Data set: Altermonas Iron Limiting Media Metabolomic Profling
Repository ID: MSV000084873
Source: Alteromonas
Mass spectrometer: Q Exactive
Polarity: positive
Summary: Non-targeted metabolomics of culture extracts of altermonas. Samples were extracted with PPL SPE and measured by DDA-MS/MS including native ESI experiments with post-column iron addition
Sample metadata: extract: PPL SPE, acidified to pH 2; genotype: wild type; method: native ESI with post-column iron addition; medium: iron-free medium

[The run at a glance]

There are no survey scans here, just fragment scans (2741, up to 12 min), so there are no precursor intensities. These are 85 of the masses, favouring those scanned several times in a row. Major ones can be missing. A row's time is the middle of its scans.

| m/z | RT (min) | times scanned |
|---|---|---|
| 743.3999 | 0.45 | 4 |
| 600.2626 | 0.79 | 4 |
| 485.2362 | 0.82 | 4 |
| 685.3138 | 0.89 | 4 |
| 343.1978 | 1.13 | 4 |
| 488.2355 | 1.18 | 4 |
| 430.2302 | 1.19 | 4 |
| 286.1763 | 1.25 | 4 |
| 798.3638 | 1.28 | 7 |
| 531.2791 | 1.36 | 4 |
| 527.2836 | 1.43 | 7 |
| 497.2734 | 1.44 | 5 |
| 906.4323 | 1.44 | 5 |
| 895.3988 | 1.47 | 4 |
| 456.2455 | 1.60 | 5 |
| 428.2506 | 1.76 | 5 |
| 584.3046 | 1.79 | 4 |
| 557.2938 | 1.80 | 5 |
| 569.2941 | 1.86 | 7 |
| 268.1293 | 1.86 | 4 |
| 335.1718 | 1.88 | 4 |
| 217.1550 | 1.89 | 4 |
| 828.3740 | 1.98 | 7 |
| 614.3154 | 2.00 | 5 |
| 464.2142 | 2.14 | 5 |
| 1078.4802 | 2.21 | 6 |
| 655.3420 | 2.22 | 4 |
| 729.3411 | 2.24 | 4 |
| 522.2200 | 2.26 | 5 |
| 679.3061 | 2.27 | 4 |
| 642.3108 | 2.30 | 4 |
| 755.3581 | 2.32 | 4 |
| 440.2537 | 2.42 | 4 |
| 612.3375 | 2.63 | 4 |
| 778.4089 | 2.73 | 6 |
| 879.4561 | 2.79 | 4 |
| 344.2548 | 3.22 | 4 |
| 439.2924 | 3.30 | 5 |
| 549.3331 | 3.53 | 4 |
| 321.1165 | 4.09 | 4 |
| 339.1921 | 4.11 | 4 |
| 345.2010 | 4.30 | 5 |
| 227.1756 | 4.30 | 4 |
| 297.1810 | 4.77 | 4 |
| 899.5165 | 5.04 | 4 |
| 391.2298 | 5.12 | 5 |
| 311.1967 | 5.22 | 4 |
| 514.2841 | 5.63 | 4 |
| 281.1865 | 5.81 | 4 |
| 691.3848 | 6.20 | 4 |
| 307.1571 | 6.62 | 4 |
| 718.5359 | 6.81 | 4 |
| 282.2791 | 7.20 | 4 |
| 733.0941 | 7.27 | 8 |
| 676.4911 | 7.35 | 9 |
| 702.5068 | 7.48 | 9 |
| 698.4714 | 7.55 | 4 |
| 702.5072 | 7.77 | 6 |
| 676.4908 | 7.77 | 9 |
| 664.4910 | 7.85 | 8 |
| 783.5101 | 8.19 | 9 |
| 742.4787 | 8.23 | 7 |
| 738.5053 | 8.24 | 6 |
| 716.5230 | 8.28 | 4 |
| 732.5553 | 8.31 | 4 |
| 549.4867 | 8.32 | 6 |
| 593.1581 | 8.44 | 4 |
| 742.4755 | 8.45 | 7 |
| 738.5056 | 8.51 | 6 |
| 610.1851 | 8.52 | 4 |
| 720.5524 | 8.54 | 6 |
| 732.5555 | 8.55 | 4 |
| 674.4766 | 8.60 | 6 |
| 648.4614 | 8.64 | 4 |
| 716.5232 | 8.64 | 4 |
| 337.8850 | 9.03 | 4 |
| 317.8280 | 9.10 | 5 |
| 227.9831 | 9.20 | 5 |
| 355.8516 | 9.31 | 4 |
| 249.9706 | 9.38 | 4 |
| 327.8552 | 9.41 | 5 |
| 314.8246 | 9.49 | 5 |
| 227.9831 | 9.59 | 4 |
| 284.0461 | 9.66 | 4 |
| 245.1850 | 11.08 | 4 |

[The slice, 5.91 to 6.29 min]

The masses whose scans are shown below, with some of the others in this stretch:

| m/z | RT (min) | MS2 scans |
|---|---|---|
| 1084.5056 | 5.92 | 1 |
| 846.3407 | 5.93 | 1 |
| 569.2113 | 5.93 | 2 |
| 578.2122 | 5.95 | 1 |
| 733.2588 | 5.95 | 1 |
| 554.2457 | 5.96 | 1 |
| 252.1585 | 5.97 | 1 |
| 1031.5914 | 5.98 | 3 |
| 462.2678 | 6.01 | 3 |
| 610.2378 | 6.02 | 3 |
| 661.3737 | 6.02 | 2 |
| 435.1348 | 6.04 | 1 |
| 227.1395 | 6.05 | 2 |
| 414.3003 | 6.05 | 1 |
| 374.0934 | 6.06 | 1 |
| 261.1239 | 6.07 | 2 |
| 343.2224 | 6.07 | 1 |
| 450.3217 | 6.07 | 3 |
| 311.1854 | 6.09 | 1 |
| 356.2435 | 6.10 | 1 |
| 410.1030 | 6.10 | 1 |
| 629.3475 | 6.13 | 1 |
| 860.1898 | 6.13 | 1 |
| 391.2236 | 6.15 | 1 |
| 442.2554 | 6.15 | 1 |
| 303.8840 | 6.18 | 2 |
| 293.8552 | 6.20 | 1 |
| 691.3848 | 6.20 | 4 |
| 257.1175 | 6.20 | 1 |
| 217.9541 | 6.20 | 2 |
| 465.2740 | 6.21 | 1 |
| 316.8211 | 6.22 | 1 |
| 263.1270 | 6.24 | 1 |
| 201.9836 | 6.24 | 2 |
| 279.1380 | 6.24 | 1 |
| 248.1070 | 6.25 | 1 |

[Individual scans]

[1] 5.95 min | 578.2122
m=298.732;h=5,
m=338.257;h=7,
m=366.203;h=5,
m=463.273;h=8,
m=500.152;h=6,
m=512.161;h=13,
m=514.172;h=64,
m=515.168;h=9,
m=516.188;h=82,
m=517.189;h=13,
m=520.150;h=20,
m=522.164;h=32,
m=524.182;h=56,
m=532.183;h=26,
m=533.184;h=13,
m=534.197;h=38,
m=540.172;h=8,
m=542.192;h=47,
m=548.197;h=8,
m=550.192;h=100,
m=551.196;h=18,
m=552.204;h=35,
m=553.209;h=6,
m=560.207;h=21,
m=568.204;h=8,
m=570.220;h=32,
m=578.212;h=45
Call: Mass differences fit 2 H2O to 542.192, 3 H2O to 524.182. Formula: undetermined. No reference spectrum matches.

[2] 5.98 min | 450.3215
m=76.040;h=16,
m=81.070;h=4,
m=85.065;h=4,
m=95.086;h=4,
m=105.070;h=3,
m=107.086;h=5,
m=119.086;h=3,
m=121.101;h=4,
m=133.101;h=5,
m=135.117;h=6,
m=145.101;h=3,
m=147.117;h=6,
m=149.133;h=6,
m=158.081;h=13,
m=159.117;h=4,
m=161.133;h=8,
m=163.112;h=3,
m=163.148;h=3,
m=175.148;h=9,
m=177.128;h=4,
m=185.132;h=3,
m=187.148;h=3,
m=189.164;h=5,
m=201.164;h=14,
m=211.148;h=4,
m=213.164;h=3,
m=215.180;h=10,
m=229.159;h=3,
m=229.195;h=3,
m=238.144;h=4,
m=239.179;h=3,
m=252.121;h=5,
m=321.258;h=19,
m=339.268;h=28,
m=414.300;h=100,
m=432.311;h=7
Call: Putatively Glycoursodeoxycholic acid (C26H43NO5, [M+H]+): N(CC(=O)O)C(=O)CCC(C)C1CCC2C3C(O)CC4CC(O)CCC4(C)C3CCC12C The isomer glycodeoxycholic acid (CC(CCC(=O)NCC(=O)O)C1CCC2C3CCC4CC(O)CCC4(C)C3CC(O)C12C) fits about as well. Compound class: Lipids and lipid-like molecules / Steroids and steroid derivatives.
Annotated peaks:
  76.040 C2H6NO2+
  81.070 C6H9+
  85.065 C5H9O+
  95.086 C7H11+
  105.070 C8H9+
  107.086 C8H11+
  119.086 C9H11+
  121.101 C9H13+
  133.101 C10H13+
  135.117 C10H15+
  145.101 C11H13+
  147.117 C11H15+
  149.133 C11H17+
  158.081 C7H12NO3+
  159.117 C12H15+
  161.133 C12H17+
  163.112 C11H15O+
  163.148 C12H19+
  175.148 C13H19+
  177.128 C12H17O+
  185.132 C14H17+
  187.148 C14H19+
  189.164 C14H21+
  201.164 C15H21+
  211.148 C16H19+
  213.164 C16H21+
  215.180 C16H23+
  229.159 C16H21O+
  229.195 C17H25+
  238.144 C13H20NO3+
  239.179 C18H23+
  321.258 C24H33+
  339.268 C24H35O+
  414.300 C26H40NO3+
  432.311 C26H42NO4+

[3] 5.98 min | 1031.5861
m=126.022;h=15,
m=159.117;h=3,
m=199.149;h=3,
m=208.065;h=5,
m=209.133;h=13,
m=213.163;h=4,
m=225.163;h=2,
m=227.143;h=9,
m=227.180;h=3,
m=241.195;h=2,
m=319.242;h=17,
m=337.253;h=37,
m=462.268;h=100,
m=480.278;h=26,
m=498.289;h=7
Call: The ion is C52H91N2O14S2+. Likely class: Steroids and steroid derivatives.
Annotated peaks:
  126.022 C2H8NO3S+
  227.143 C16H19O+
  462.268 C26H40NO4S+

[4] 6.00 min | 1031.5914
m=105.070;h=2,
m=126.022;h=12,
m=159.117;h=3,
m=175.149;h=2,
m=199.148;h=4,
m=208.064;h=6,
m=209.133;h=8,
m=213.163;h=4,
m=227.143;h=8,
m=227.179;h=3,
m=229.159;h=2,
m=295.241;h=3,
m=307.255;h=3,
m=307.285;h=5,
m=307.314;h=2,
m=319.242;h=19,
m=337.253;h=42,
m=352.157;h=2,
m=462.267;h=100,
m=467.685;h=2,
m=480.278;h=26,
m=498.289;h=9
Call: The ion is C52H91N2O14S2+. Likely class: Steroids and steroid derivatives.
Annotated peaks:
  126.022 C2H8NO3S+
  199.148 C15H19+
  208.064 C7H14NO4S+
  213.163 C16H21+
  227.143 C16H19O+
  462.267 C26H40NO4S+
  480.278 C26H42NO5S+

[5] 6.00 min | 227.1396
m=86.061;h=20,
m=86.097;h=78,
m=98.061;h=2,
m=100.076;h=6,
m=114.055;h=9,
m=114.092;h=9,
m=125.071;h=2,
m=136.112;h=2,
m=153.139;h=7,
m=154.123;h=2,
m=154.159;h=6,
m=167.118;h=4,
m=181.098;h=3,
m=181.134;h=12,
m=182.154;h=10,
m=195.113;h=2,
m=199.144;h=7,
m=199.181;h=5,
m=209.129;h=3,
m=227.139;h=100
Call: The ion is C11H19N2O3+. Likely class: Carboxylic acids and derivatives.
Annotated peaks:
  86.061 C4H8NO+
  86.097 C5H12N+
  100.076 C5H10NO+
  114.055 C5H8NO2+
  114.092 C6H12NO+
  153.139 C9H17N2+
  167.118 C9H15N2O+
  181.134 C10H17N2O+
  199.144 C10H19N2O2+
  209.129 C11H17N2O2+
  227.139 C11H19N2O3+ (precursor)

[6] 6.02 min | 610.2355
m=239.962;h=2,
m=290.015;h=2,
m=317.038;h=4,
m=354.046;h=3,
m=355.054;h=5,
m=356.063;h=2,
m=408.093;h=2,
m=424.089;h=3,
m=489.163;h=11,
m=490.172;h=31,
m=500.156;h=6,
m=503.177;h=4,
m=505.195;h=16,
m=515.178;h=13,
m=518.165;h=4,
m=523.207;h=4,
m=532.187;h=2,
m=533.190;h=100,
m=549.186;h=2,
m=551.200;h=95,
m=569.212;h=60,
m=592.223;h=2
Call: Formula: undetermined. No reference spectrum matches.

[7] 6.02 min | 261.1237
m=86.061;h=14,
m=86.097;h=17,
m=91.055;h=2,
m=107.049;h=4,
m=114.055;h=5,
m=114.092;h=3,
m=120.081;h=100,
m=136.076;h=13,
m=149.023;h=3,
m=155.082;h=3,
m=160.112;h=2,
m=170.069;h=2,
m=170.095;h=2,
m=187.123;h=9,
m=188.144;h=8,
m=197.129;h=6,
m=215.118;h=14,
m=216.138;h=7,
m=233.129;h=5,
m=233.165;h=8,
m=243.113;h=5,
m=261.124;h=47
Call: The ion is C14H17N2O3+. Likely class: Carboxylic acids and derivatives.
Annotated peaks:
  86.061 C4H8NO+
  86.097 C5H12N+
  107.049 C7H7O+
  114.055 C5H8NO2+
  120.081 C8H10N+
  136.076 C8H10NO+
  187.123 C12H15N2+
  215.118 C13H15N2O+
  233.129 C13H17N2O2+
  243.113 C14H15N2O2+
  261.124 C14H17N2O3+ (precursor)

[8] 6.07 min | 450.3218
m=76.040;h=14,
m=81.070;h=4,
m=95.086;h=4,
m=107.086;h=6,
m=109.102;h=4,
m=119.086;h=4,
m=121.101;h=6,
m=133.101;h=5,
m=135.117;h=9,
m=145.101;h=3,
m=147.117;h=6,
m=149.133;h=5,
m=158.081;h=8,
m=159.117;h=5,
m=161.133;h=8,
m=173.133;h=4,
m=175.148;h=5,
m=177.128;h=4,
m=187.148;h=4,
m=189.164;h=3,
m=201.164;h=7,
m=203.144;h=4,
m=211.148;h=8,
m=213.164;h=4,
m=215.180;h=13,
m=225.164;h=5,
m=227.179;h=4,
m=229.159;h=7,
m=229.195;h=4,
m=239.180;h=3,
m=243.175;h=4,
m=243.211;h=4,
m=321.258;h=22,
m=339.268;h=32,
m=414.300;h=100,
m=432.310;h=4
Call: [M+H]+ of C26H43NO5: Glycoursodeoxycholic acid, CC(CCC(=O)NCC(=O)O)C1CCC2C3C(O)CC4CC(O)CCC4(C)C3CCC12C, or an isomer much like it. Likely class: Steroids and steroid derivatives.
Annotated peaks:
  76.040 C2H6NO2+
  81.070 C6H9+
  95.086 C7H11+
  107.086 C8H11+
  109.102 C8H13+
  119.086 C9H11+
  121.101 C9H13+
  133.101 C10H13+
  135.117 C10H15+
  147.117 C11H15+
  149.133 C11H17+
  158.081 C7H12NO3+
  159.117 C12H15+
  161.133 C12H17+
  175.148 C13H19+
  201.164 C15H21+
  211.148 C16H19+
  215.180 C16H23+
  225.164 C17H21+
  229.159 C16H21O+
  229.195 C17H25+
  243.175 C17H23O+
  321.258 C24H33+
  339.268 C24H35O+
  414.300 C26H40NO3+
  432.310 C26H42NO4+

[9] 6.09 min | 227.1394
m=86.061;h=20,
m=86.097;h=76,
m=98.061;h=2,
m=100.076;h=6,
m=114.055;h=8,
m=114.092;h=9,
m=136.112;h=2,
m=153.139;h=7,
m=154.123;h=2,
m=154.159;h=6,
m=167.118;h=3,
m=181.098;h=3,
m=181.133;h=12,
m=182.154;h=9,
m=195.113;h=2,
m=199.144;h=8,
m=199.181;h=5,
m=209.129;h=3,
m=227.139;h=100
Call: The ion is C11H19N2O3+. Likely class: Carboxylic acids and derivatives.
Annotated peaks:
  86.061 C4H8NO+
  86.097 C5H12N+
  100.076 C5H10NO+
  114.055 C5H8NO2+
  114.092 C6H12NO+
  153.139 C9H17N2+
  167.118 C9H15N2O+
  181.133 C10H17N2O+
  199.144 C10H19N2O2+
  209.129 C11H17N2O2+
  227.139 C11H19N2O3+ (precursor)

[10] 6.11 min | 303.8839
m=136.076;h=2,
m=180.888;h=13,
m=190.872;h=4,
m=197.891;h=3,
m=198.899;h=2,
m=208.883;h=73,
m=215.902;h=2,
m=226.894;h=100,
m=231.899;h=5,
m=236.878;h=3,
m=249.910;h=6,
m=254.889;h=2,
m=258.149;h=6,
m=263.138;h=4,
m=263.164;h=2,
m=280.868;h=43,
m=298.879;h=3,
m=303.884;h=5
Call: Reads as inorganic or metal-containing ion.

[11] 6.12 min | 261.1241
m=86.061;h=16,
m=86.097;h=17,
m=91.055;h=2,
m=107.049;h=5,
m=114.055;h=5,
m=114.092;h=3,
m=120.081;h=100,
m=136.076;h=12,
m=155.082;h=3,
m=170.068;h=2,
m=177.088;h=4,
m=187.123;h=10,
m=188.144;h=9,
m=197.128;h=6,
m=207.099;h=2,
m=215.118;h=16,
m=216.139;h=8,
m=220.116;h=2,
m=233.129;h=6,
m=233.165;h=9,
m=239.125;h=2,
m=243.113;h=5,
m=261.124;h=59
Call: Ion C14H17N2O3+, likely [M+H]+ of C14H16N2O3; structure open. Likely class: Carboxylic acids and derivatives.
Annotated peaks:
  86.061 C4H8NO+
  86.097 C5H12N+
  107.049 C7H7O+
  114.055 C5H8NO2+
  120.081 C8H10N+
  136.076 C8H10NO+
  187.123 C12H15N2+
  215.118 C13H15N2O+
  233.129 C13H17N2O2+
  243.113 C14H15N2O2+
  261.124 C14H17N2O3+ (precursor)
Ranked candidates for C14H16N2O3 [M+H]+:
  cyclo(Phe-4-Hyp), O=C1C(Cc2ccccc2)N=C(O)C2CC(O)CN12: 0.26
  cyclo(-L-Phe-D-6-Hyp), O=C1C(Cc2ccccc2)N=C(O)C2(O)CCCN12: 0.10
  3S-hydroxylcyclo(S-Pro-S-Phe), O=C1NC(Cc2ccccc2)C(=O)N2C(O)CCC12: 0.04
  none of these: 0.60

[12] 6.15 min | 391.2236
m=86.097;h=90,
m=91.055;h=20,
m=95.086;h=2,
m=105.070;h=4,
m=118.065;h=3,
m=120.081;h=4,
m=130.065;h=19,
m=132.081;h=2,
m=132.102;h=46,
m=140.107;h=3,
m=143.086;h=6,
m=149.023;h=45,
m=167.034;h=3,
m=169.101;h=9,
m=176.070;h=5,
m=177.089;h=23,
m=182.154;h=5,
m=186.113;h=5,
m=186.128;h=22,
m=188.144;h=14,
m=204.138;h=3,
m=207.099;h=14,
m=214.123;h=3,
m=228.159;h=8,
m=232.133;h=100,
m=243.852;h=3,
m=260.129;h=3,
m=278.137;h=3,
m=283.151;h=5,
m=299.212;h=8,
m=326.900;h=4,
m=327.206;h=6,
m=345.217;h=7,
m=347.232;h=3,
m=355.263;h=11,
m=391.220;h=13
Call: Mass differences fit C8H13NO5 to 188.144. Ranked ion formulas (unconfirmed): C21H31N2O5+, score 0.84. The first would be C21H30N2O5 as [M+H]+. Assuming C21H31N2O5+: assigned product ions: 345.217 C20H29N2O3+, 327.206 C20H27N2O2+, 299.212 C19H27N2O+, 232.133 C14H18NO2+, 228.159 C12H22NO3+, 188.144 C13H18N+, 186.128 C13H16N+, 186.113 C9H16NO3+, 182.154 C11H20NO+, 176.070 C10H10NO2+, 169.101 C13H13+, 149.023 C8H5O3+, 143.086 C11H11+, 132.102 C6H14NO2+, 130.065 C9H8N+, 91.055 C7H7+, 86.097 C5H12N+. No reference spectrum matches. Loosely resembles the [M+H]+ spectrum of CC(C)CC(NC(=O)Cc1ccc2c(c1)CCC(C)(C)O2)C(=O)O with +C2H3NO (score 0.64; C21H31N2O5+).

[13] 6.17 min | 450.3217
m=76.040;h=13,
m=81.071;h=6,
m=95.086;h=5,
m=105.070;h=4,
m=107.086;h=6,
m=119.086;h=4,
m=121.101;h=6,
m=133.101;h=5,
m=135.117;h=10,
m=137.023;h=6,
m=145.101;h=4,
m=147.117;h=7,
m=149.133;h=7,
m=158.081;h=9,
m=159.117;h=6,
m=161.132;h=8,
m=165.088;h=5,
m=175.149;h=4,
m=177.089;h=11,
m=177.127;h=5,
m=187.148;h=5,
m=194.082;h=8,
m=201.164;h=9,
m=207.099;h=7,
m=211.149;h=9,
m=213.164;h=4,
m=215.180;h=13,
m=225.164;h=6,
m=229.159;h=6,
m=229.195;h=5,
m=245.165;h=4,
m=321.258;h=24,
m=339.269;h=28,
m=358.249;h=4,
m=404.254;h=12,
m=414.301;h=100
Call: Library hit: Glycoursodeoxycholic acid; C26H43NO5; [M+H]+; CC(CCC(=O)NCC(=O)O)C1CCC2C3C(O)CC4CC(O)CCC4(C)C3CCC12C. Alternative with the same formula: glycodeoxycholic acid (CC(CCC(=O)NCC(=O)O)C1CCC2C3CCC4CC(O)CCC4(C)C3CC(O)C12C).
Annotated peaks:
  76.040 C2H6NO2+
  81.071 C6H9+
  95.086 C7H11+
  105.070 C8H9+
  107.086 C8H11+
  119.086 C9H11+
  121.101 C9H13+
  133.101 C10H13+
  135.117 C10H15+
  145.101 C11H13+
  147.117 C11H15+
  149.133 C11H17+
  158.081 C7H12NO3+
  159.117 C12H15+
  161.132 C12H17+
  175.149 C13H19+
  177.127 C12H17O+
  187.148 C14H19+
  201.164 C15H21+
  211.149 C16H19+
  213.164 C16H21+
  215.180 C16H23+
  229.159 C16H21O+
  229.195 C17H25+
  321.258 C24H33+
  339.269 C24H35O+
  414.301 C26H40NO3+

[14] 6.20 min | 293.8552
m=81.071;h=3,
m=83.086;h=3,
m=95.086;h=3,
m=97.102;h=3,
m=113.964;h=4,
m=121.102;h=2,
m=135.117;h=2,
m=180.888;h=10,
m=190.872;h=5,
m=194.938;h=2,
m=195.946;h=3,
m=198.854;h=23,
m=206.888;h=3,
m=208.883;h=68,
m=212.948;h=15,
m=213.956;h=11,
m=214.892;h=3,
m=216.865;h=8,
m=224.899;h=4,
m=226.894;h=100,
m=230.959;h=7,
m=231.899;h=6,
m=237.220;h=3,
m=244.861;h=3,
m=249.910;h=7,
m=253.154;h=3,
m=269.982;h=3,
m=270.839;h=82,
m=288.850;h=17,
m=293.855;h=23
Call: Reads as inorganic or metal-containing ion.

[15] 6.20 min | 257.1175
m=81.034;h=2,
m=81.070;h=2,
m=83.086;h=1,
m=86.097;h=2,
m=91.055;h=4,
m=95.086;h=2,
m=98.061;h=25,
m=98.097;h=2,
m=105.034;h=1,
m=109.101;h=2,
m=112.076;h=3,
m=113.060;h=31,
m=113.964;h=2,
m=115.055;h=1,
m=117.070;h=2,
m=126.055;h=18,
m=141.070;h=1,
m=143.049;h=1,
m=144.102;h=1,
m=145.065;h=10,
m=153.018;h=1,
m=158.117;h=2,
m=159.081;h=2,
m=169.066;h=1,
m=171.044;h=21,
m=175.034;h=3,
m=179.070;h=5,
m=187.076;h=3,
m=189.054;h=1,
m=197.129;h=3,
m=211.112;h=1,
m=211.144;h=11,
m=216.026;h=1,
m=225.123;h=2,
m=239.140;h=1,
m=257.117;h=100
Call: Ion C16H17O3+, likely [M+H]+ of C16H16O3; structure open.
Annotated peaks:
  81.034 C5H5O+
  81.070 C6H9+
  91.055 C7H7+
  95.086 C7H11+
  105.034 C7H5O+
  109.101 C8H13+
  113.060 C6H9O2+
  117.070 C9H9+
  141.070 C11H9+
  145.065 C10H9O+
  159.081 C11H11O+
  171.044 C11H7O2+
  179.070 C10H11O3+
  187.076 C12H11O2+
  211.112 C15H15O+
  257.117 C16H17O3+ (precursor)
Ranked candidates for C16H16O3 [M+H]+:
  CCCc1cc(O)c(C=Cc2ccccc2)c(=O)o1 (in silico): 0.15
  none of these: 0.85

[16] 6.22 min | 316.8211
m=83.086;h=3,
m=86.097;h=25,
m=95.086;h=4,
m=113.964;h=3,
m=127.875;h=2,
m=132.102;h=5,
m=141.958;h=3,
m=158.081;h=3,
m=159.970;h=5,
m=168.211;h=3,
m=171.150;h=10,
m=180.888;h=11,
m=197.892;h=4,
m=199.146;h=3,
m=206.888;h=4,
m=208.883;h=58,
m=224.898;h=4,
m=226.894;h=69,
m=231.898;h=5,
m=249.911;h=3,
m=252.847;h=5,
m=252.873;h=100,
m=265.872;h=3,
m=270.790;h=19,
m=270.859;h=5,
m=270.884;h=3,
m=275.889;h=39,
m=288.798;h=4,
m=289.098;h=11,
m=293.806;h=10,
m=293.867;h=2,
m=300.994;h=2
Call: Reads as inorganic or metal-containing ion.

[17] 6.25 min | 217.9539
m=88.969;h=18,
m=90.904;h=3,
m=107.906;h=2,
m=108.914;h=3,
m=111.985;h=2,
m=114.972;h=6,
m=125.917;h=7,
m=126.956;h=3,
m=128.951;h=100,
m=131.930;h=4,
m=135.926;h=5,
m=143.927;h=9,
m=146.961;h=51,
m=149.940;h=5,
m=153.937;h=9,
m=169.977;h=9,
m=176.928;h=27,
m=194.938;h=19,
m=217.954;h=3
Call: Reads as inorganic or metal-containing ion.

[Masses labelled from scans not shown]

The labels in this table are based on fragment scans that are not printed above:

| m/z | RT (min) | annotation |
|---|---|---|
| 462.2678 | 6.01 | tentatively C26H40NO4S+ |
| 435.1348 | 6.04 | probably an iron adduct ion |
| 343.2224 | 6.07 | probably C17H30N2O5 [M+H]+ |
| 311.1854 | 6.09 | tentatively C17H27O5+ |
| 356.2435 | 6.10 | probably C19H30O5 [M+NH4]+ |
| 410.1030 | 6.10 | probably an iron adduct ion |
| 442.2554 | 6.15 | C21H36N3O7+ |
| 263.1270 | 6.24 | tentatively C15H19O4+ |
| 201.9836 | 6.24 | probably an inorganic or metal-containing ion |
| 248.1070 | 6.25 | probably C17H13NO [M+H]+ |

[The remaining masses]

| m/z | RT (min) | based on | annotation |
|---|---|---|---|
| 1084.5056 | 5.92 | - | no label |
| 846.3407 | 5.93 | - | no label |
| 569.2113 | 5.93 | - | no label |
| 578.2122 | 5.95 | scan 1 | no label |
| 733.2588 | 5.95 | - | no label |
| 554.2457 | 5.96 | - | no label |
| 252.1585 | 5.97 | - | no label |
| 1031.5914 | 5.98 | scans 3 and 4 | C52H91N2O14S2+ |
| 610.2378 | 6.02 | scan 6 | no label |
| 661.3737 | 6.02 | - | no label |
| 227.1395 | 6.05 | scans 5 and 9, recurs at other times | C11H19N2O3+ (perhaps background, or a peak's tail) |
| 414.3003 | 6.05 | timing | probably [M+H-2H2O]+ of the molecule that gives 450.3217 (putatively Glycoursodeoxycholic acid or an isomer) |
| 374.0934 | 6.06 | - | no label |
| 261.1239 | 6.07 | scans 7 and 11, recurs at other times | probably C14H16N2O3 [M+H]+ (perhaps background, or a peak's tail) |
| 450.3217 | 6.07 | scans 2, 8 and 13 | putatively Glycoursodeoxycholic acid or an isomer, C26H43NO5 [M+H]+ |
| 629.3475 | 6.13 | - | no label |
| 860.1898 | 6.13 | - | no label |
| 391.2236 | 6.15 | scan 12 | no label |
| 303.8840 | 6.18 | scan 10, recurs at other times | probably an inorganic or metal-containing ion (perhaps background, or a peak's tail) |
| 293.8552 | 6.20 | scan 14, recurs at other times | probably an inorganic or metal-containing ion (perhaps background, or a peak's tail) |
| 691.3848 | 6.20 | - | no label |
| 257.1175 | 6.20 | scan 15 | probably C16H16O3 [M+H]+ |
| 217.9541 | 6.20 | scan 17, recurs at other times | probably an inorganic or metal-containing ion (perhaps background, or a peak's tail) |
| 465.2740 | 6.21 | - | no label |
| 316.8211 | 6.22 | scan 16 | probably an inorganic or metal-containing ion |
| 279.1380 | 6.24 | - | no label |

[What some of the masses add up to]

- At 6.07 min, 2 masses probably come from one molecule, putatively Glycoursodeoxycholic acid or an isomer (C26H43NO5): 450.3217 [M+H]+ and 414.3003 [M+H-2H2O]+.